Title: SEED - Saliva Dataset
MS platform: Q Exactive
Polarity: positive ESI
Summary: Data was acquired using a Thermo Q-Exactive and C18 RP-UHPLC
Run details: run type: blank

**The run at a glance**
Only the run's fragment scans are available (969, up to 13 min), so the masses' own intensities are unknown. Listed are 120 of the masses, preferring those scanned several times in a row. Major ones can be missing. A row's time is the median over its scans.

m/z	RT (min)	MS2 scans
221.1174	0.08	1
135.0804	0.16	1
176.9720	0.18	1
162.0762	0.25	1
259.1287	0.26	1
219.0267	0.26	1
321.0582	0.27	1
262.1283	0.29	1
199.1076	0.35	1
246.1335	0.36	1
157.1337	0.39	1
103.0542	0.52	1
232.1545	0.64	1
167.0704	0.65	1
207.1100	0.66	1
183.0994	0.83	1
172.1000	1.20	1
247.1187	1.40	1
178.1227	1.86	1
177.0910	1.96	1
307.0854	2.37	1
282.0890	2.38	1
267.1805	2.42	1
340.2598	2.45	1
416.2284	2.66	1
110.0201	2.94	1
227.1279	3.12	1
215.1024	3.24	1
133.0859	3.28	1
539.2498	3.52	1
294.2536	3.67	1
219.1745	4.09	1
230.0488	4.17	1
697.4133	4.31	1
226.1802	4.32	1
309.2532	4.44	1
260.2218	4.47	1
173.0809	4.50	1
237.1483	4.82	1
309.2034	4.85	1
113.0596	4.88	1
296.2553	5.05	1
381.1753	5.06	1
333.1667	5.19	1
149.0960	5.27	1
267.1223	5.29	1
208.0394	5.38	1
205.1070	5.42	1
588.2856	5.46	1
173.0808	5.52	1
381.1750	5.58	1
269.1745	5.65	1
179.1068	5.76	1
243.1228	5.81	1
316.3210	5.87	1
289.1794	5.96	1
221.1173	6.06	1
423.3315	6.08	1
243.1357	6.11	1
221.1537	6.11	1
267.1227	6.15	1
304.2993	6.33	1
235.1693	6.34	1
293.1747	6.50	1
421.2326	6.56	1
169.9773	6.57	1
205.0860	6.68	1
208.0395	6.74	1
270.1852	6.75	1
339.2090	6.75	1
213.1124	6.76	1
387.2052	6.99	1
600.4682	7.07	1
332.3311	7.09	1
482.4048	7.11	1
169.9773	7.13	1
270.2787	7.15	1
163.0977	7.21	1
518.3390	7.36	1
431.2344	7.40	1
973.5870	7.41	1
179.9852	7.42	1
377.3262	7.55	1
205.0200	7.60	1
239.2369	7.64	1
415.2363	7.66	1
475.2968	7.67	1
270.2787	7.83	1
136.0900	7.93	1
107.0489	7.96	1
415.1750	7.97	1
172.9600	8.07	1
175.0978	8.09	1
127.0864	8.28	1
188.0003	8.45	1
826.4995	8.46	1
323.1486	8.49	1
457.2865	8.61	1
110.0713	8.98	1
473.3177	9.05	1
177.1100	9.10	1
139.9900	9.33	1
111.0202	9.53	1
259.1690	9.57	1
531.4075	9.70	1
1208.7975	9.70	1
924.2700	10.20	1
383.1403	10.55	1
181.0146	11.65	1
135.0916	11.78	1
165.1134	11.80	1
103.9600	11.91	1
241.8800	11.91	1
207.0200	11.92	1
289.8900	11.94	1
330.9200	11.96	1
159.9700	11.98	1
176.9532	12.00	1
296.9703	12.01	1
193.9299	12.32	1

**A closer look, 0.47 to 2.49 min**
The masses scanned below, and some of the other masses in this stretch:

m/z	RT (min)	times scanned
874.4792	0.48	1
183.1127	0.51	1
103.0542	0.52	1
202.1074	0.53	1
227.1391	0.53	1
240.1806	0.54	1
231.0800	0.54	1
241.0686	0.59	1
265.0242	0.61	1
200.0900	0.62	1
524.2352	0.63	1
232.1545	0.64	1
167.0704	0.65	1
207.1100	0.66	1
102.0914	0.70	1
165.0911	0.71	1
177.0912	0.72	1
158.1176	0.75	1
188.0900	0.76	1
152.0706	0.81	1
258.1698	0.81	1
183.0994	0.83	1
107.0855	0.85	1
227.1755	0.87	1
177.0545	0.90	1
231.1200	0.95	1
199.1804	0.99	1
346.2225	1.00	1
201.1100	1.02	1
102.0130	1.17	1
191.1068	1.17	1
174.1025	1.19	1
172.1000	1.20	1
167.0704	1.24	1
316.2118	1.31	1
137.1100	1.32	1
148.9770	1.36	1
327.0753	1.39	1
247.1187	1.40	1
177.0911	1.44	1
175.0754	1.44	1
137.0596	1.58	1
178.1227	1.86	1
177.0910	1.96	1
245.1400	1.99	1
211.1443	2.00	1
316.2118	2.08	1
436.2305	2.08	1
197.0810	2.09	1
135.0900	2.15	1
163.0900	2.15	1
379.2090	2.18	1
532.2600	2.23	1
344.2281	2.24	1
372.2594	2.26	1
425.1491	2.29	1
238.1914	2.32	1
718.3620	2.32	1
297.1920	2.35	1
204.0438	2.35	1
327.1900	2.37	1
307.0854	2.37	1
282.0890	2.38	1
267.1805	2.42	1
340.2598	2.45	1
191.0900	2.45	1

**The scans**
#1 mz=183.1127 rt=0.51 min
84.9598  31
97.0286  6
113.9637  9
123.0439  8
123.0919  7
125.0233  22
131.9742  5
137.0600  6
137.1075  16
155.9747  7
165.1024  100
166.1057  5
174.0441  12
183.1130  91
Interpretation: Ion formula C9H15N2O2+; adduct and structure open. Confidence 0.99.
Peak assignments: 97.0286: C5H5O2+ (C4H10N2 lost); 123.0439: C7H7O2+ (C2H8N2 lost); 123.0919: C7H11N2+ (C2H4O2 lost); 137.0600: C8H9O2+ (CH6N2 lost); 137.1075: C8H13N2+ (CH2O2 lost); 165.1024: C9H13N2O+ (H2O lost); 183.1130: precursor

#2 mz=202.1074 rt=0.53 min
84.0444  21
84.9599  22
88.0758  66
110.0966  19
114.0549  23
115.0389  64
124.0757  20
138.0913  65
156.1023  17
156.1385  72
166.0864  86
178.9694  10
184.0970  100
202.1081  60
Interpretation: Ion C9H16NO4+, likely [M+H]+ of C9H15NO4; structure open. Confidence 0.96.
Peak assignments: 84.0444: C4H6NO+; 88.0758: C4H10NO+; 110.0966: C7H12N+ (C2H4O4 lost); 114.0549: C5H8NO2+ (C4H8O2 lost); 115.0389: C5H7O3+ (C4H9NO lost); 124.0757: C7H10NO+ (C2H6O3 lost); 138.0913: C8H12NO+ (CH2O2 + H2O lost); 156.1023: C8H14NO2+ (CH2O2 lost); 166.0864: C9H12NO2+ (2 H2O lost); 184.0970: C9H14NO3+ (H2O lost); 202.1081: precursor

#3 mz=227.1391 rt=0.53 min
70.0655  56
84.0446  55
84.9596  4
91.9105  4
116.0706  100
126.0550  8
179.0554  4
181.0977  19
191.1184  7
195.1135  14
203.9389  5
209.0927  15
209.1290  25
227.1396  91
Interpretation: Ion C11H19N2O3+, likely [M+H]+ of C11H18N2O3; structure open. Confidence 0.83. Likely class: Carboxylic acids and derivatives.
Peak assignments: 70.0655: C4H8N+; 84.0446: C4H6NO+; 116.0706: C5H10NO2+; 126.0550: C6H8NO2+; 181.0977: C9H13N2O2+ (C2H6O lost); 191.1184: C11H15N2O+ (2 H2O lost); 195.1135: C10H15N2O2+ (CH4O lost); 209.1290: C11H17N2O2+ (H2O lost); 227.1396: precursor

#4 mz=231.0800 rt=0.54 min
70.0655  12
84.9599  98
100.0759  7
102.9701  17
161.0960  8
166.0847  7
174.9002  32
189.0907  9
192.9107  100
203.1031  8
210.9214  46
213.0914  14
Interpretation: By mass alone: 100.0759 C5H10NO+, 70.0655 C4H8N+. No confident formula. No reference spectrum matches.

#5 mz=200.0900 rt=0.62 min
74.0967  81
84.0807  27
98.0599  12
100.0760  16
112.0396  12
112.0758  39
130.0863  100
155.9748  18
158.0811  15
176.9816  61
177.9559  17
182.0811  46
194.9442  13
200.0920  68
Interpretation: By mass alone: 158.0811 C7H12NO3+, 130.0863 C6H12NO2+, 112.0758 C6H10NO+, 100.0760 C5H10NO+, 98.0599 C5H8NO+, 84.0807 C5H10N+, 74.0967 C4H12N+. Commonly read as 84.0807 (lysine or pipecolate immonium), though other structures fit. No confident formula. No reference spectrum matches.

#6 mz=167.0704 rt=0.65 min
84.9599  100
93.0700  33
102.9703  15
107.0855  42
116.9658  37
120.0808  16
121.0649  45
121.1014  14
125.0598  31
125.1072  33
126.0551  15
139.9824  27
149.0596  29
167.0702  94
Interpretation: Neutral losses: H2O to 149.0596, C2H2O to 125.0598, CH2O2 to 121.0649, C2H2O3 to 93.0700. By mass alone: 126.0551 C6H8NO2+, 125.0598 C7H9O2+, 121.0649 C8H9O+, 107.0855 C8H11+, 93.0700 C7H9+. No confident formula. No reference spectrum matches.

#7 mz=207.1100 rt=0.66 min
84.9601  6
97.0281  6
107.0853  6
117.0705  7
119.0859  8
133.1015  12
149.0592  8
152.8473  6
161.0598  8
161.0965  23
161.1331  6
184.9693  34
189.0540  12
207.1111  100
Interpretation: Ion formula C9H16N2NaO2+; adduct and structure open. Another ion of the same compound would help confirm this.

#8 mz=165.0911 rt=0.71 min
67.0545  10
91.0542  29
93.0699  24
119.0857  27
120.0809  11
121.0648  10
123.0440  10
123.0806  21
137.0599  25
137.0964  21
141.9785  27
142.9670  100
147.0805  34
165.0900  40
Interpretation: Neutral losses: H2O to 147.0805, CO to 137.0964, C2H4 to 137.0599, CH2O2 to 119.0857. By mass alone: 137.0964 C9H13O+, 123.0806 C8H11O+, 123.0440 C7H7O2+, 121.0648 C8H9O+, 120.0809 C8H10N+, 119.0857 C9H11+, 93.0699 C7H9+, 91.0542 C7H7+, 67.0545 C5H7+. Commonly read as 91.0542 (benzyl or tropylium), though other structures fit. No confident formula. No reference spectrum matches.

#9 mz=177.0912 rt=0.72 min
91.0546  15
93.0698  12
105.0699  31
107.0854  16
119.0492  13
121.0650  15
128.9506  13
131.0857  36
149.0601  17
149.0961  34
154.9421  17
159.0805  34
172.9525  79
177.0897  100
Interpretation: Neutral losses: H2O to 159.0805, CO to 149.0961, C2H4 to 149.0601, CH2O2 to 131.0857. By mass alone: 149.0961 C10H13O+, 131.0857 C10H11+, 121.0650 C8H9O+, 107.0854 C8H11+, 105.0699 C8H9+, 93.0698 C7H9+, 91.0546 C7H7+. Commonly read as 91.0546 (benzyl or tropylium), though other structures fit. No confident formula. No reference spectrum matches.

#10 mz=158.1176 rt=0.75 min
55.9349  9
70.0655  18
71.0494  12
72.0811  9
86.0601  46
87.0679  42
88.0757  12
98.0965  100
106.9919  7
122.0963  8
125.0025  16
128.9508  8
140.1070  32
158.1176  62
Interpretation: Ion C8H16NO2+, likely [M+H]+ of C8H15NO2; structure open. Confidence 0.76.
Peak assignments: 70.0655: C4H8N+ (C4H8O2 lost); 71.0494: C4H7O+ (C4H9NO lost); 72.0811: C4H10N+ (C4H6O2 lost); 86.0601: C4H8NO+ (C4H8O lost); 88.0757: C4H10NO+ (C4H6O lost); 98.0965: C6H12N+ (C2H4O2 lost); 122.0963: C8H12N+ (2 H2O lost); 140.1070: C8H14NO+ (H2O lost); 158.1176: precursor

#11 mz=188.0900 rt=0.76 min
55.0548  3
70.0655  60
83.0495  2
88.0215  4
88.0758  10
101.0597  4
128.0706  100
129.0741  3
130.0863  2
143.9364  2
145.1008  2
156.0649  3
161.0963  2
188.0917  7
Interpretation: Ion C8H14NO4+, likely [M+H]+ of C8H13NO4; structure open. Confidence 0.88.
Peak assignments: 70.0655: C4H8N+; 88.0758: C4H10NO+; 128.0706: C6H10NO2+ (C2H4O2 lost); 188.0917: precursor

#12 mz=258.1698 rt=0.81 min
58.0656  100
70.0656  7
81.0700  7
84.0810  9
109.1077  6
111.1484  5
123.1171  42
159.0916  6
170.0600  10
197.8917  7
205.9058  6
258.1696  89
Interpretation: Ion C13H24NO4+, likely [M+H]+ of C13H23NO4; structure open. Confidence 0.92.
Possible structures for C13H23NO4 [M+H]+ (probability): 4-oxo-4-(2,2,6,6-tetramethylpiperidin-4-yl)oxybutanoic acid, CC1(C)CC(OC(=O)CCC(=O)O)CC(C)(C)N1, p=0.37; COC(=O)CC(=O)OC1CC(C)(C)NC(C)(C)C1, p=0.03; none of these, p=0.60
Peak assignments: 58.0656: C3H8N+; 70.0656: C4H8N+; 81.0700: C6H9+; 84.0810: C5H10N+; 123.1171: C9H15+; 258.1696: precursor

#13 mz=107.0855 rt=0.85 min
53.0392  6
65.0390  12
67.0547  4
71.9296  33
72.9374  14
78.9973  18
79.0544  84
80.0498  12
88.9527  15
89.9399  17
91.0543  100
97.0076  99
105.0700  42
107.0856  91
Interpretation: Ion formula C8H11+; adduct and structure open. A better scan would help confirm this.

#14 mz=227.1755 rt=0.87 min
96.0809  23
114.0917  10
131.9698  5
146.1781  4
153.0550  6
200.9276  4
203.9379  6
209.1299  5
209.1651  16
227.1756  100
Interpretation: Ion formula C12H23N2O2+; adduct and structure open. Confidence 0.98.
Peak assignments: 96.0809: C6H10N+; 114.0917: C6H12NO+; 209.1651: C12H21N2O+ (H2O lost); 227.1756: precursor

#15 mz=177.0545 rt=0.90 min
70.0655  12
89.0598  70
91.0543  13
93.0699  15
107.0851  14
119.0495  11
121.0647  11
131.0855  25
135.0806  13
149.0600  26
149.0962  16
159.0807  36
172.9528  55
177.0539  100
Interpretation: Neutral losses: CO to 149.0600, C3H2O3 to 91.0543. By mass alone: 121.0647 C8H9O+, 91.0543 C7H7+, 70.0655 C4H8N+. Commonly read as 91.0543 (benzyl or tropylium), 70.0655 (proline immonium), though other structures fit. No confident formula. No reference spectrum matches.

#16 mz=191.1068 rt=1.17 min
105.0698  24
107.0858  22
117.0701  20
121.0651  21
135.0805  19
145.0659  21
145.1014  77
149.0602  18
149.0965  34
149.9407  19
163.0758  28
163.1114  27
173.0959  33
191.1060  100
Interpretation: Ion formula C12H15O2+; adduct and structure open. Confidence 1.00.
Peak assignments: 105.0698: C8H9+ (C4H6O2 lost); 107.0858: C8H11+ (C4H4O2 lost); 117.0701: C9H9+ (C3H6O2 lost); 121.0651: C8H9O+ (C4H6O lost); 135.0805: C9H11O+ (C3H4O lost); 145.1014: C11H13+ (CH2O2 lost); 149.0602: C9H9O2+ (C3H6 lost); 149.0965: C10H13O+ (C2H2O lost); 163.0758: C10H11O2+ (C2H4 lost); 163.1114: C11H15O+ (CO lost); 173.0959: C12H13O+ (H2O lost); 191.1060: precursor

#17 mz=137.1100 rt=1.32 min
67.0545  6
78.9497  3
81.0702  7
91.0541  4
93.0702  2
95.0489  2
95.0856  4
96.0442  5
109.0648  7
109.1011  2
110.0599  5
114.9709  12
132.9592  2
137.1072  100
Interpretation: No confident formula. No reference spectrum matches.

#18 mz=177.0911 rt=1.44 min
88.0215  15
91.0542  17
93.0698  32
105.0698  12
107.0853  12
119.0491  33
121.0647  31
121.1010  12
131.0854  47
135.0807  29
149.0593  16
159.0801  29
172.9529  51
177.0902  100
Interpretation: Neutral losses: H2O to 159.0801, C2H4 to 149.0593, C2H2O to 135.0807, CH2O2 to 131.0854. By mass alone: 135.0807 C9H11O+, 131.0854 C10H11+, 121.1010 C9H13+, 121.0647 C8H9O+, 107.0853 C8H11+, 105.0698 C8H9+, 93.0698 C7H9+, 91.0542 C7H7+. Commonly read as 91.0542 (benzyl or tropylium), though other structures fit. No confident formula. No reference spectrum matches.

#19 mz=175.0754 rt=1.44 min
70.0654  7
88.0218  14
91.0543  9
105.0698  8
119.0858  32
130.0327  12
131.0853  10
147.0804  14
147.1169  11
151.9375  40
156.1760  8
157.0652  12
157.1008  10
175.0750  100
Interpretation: Neutral losses: H2O to 157.0652, CO to 147.0804, CO2 to 131.0853. By mass alone: 131.0853 C10H11+, 119.0858 C9H11+, 105.0698 C8H9+, 91.0543 C7H7+, 70.0654 C4H8N+. Commonly read as 91.0543 (benzyl or tropylium), 70.0654 (proline immonium), though other structures fit. No confident formula. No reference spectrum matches.

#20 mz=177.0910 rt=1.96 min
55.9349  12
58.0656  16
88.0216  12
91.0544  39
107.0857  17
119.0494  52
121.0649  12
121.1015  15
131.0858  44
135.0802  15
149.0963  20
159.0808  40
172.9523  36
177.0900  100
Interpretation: Ion formula C11H13O2+; adduct and structure open. Confidence 1.00.
Peak assignments: 91.0544: C7H7+ (C4H6O2 lost); 107.0857: C8H11+ (C3H2O2 lost); 119.0494: C8H7O+ (C3H6O lost); 121.0649: C8H9O+ (C3H4O lost); 121.1015: C9H13+ (C2O2 lost); 131.0858: C10H11+ (CH2O2 lost); 135.0802: C9H11O+ (C2H2O lost); 149.0963: C10H13O+ (CO lost); 159.0808: C11H11O+ (H2O lost); 177.0900: precursor

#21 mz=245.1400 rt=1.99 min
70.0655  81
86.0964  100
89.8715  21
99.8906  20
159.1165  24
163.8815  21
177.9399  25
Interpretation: Formula candidates: C13H17N4O+, score 0.63. If right, neutral C13H16N4O, [M+H]+. If C13H17N4O+: assigned ions: 86.0964 C5H12N+, 70.0655 C4H8N+. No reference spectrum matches.

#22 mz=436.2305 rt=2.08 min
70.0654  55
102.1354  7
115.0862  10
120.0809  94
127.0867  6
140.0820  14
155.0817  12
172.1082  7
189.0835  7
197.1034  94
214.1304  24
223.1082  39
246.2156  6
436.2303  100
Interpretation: Ion C19H30N7O5+, likely [M+H]+ of C19H29N7O5; structure open. Confidence 0.98. Likely class: Polypeptides.
Peak assignments: 70.0654: C4H8N+; 115.0862: C5H11N2O+; 120.0809: C8H10N+; 127.0867: C6H11N2O+; 140.0820: C6H10N3O+; 155.0817: C7H11N2O2+; 172.1082: C7H14N3O2+; 197.1034: C8H13N4O2+; 214.1304: C8H16N5O2+; 223.1082: C11H15N2O3+; 436.2303: precursor

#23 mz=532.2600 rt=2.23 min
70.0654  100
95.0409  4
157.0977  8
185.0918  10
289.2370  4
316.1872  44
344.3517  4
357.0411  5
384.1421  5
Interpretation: Ion C22H38N5O10+, likely [M+H]+ of C22H37N5O10; structure open. Confidence 0.98. Likely class: Polypeptides.
Peak assignments: 70.0654: C4H8N+; 157.0977: C7H13N2O2+; 185.0918: C8H13N2O3+; 289.2370: C16H33O4+; 316.1872: C14H26N3O5+

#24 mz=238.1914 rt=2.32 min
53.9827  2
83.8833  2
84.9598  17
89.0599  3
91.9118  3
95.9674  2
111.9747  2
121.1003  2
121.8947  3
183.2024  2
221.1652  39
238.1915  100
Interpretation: Ion formula probably C13H24N3O+. Confidence 0.68.
Peak assignments: 121.1003: C9H13+; 221.1652: C13H21N2O+ (NH3 lost); 238.1915: precursor

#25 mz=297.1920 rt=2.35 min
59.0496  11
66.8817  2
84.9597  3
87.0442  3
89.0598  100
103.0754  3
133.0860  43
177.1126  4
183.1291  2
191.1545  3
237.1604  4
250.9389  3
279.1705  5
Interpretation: Ion C13H29O7+, likely [M+H]+ of C13H28O7; structure open. Confidence 0.98. Likely class: Organooxygen compounds.
Possible structures for C13H28O7 [M+H]+ (probability): hexaethylene glycol monomethyl ether, COCCOCCOCCOCCOCCOCCO, p=0.19; CC(CO)OCCOCCOCCOCCOCCO (in silico), p=0.11; OCCCOCCOCCOCCOCCOCCO, p=0.10; CC(O)COCCOCCOCCOCCOCCO, p=0.09; none of these, p=0.51
Peak assignments: 59.0496: C3H7O+; 89.0598: C4H9O2+; 133.0860: C6H13O3+

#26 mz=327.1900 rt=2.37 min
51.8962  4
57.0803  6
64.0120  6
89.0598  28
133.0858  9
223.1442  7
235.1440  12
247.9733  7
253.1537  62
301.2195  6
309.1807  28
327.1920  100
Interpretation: Neutral losses: H2O to 309.1807. By mass alone: 133.0858 C6H13O3+, 89.0598 C4H9O2+. Commonly read as 89.0598 (polyethylene glycol unit), though other structures fit. No confident formula. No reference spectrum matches.

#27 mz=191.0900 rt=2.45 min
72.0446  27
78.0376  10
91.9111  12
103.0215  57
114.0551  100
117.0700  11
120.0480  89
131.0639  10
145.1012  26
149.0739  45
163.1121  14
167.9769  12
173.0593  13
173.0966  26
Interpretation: By mass alone: 145.1012 C11H13+, 117.0700 C9H9+, 114.0551 C5H8NO2+, 72.0446 C3H6NO+. No confident formula. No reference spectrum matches.

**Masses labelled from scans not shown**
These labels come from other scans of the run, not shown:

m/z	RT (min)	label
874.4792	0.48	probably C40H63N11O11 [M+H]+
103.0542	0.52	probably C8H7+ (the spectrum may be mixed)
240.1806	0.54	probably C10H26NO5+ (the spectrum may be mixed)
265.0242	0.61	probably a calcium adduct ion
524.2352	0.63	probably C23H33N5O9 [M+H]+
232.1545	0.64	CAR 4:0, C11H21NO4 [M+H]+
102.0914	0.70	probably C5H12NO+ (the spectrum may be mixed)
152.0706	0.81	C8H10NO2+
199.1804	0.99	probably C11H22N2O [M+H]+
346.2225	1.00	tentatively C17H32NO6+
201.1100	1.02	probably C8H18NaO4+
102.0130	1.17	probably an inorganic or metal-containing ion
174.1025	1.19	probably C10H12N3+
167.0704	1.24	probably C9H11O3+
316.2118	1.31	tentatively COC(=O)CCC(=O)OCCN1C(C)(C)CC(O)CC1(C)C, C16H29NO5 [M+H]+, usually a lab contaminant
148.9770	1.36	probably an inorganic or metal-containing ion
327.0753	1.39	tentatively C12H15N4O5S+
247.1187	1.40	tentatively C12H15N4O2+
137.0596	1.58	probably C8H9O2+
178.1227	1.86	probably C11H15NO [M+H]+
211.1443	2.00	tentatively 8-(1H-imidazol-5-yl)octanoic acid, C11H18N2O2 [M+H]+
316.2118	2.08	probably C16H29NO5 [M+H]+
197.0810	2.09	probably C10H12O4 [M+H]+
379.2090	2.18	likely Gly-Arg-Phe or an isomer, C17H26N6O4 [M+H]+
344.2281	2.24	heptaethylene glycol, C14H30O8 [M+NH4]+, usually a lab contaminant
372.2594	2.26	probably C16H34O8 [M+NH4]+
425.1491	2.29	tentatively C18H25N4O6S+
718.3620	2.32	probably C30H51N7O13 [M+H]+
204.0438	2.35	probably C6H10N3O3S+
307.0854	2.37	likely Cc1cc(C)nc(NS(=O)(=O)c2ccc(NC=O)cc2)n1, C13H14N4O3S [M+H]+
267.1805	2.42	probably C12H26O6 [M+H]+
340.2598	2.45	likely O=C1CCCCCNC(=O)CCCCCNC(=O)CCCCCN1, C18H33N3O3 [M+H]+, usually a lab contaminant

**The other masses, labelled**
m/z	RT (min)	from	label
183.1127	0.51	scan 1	C9H15N2O2+
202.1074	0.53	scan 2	probably C9H15NO4 [M+H]+
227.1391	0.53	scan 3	probably C11H18N2O3 [M+H]+
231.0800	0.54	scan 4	unlabelled
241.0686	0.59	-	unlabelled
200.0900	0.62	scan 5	unlabelled
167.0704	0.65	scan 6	unlabelled
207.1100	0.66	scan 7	probably C9H16N2NaO2+
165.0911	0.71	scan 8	unlabelled
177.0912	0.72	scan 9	unlabelled
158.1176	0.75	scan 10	probably C8H15NO2 [M+H]+
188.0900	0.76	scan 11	probably C8H13NO4 [M+H]+
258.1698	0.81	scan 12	probably C13H23NO4 [M+H]+
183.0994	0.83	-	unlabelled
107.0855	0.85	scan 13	probably C8H11+
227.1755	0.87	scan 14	C12H23N2O2+
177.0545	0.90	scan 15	unlabelled
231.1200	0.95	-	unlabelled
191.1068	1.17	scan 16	C12H15O2+
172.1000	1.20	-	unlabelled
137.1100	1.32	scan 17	unlabelled
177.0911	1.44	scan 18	unlabelled
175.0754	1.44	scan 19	unlabelled
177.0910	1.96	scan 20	C11H13O2+
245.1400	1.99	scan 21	unlabelled
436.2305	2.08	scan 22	probably C19H29N7O5 [M+H]+
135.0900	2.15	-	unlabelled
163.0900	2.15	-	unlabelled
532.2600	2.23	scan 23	probably C22H37N5O10 [M+H]+
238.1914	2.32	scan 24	tentatively C13H24N3O+
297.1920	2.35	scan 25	probably C13H28O7 [M+H]+
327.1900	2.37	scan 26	unlabelled
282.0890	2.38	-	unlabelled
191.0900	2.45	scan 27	unlabelled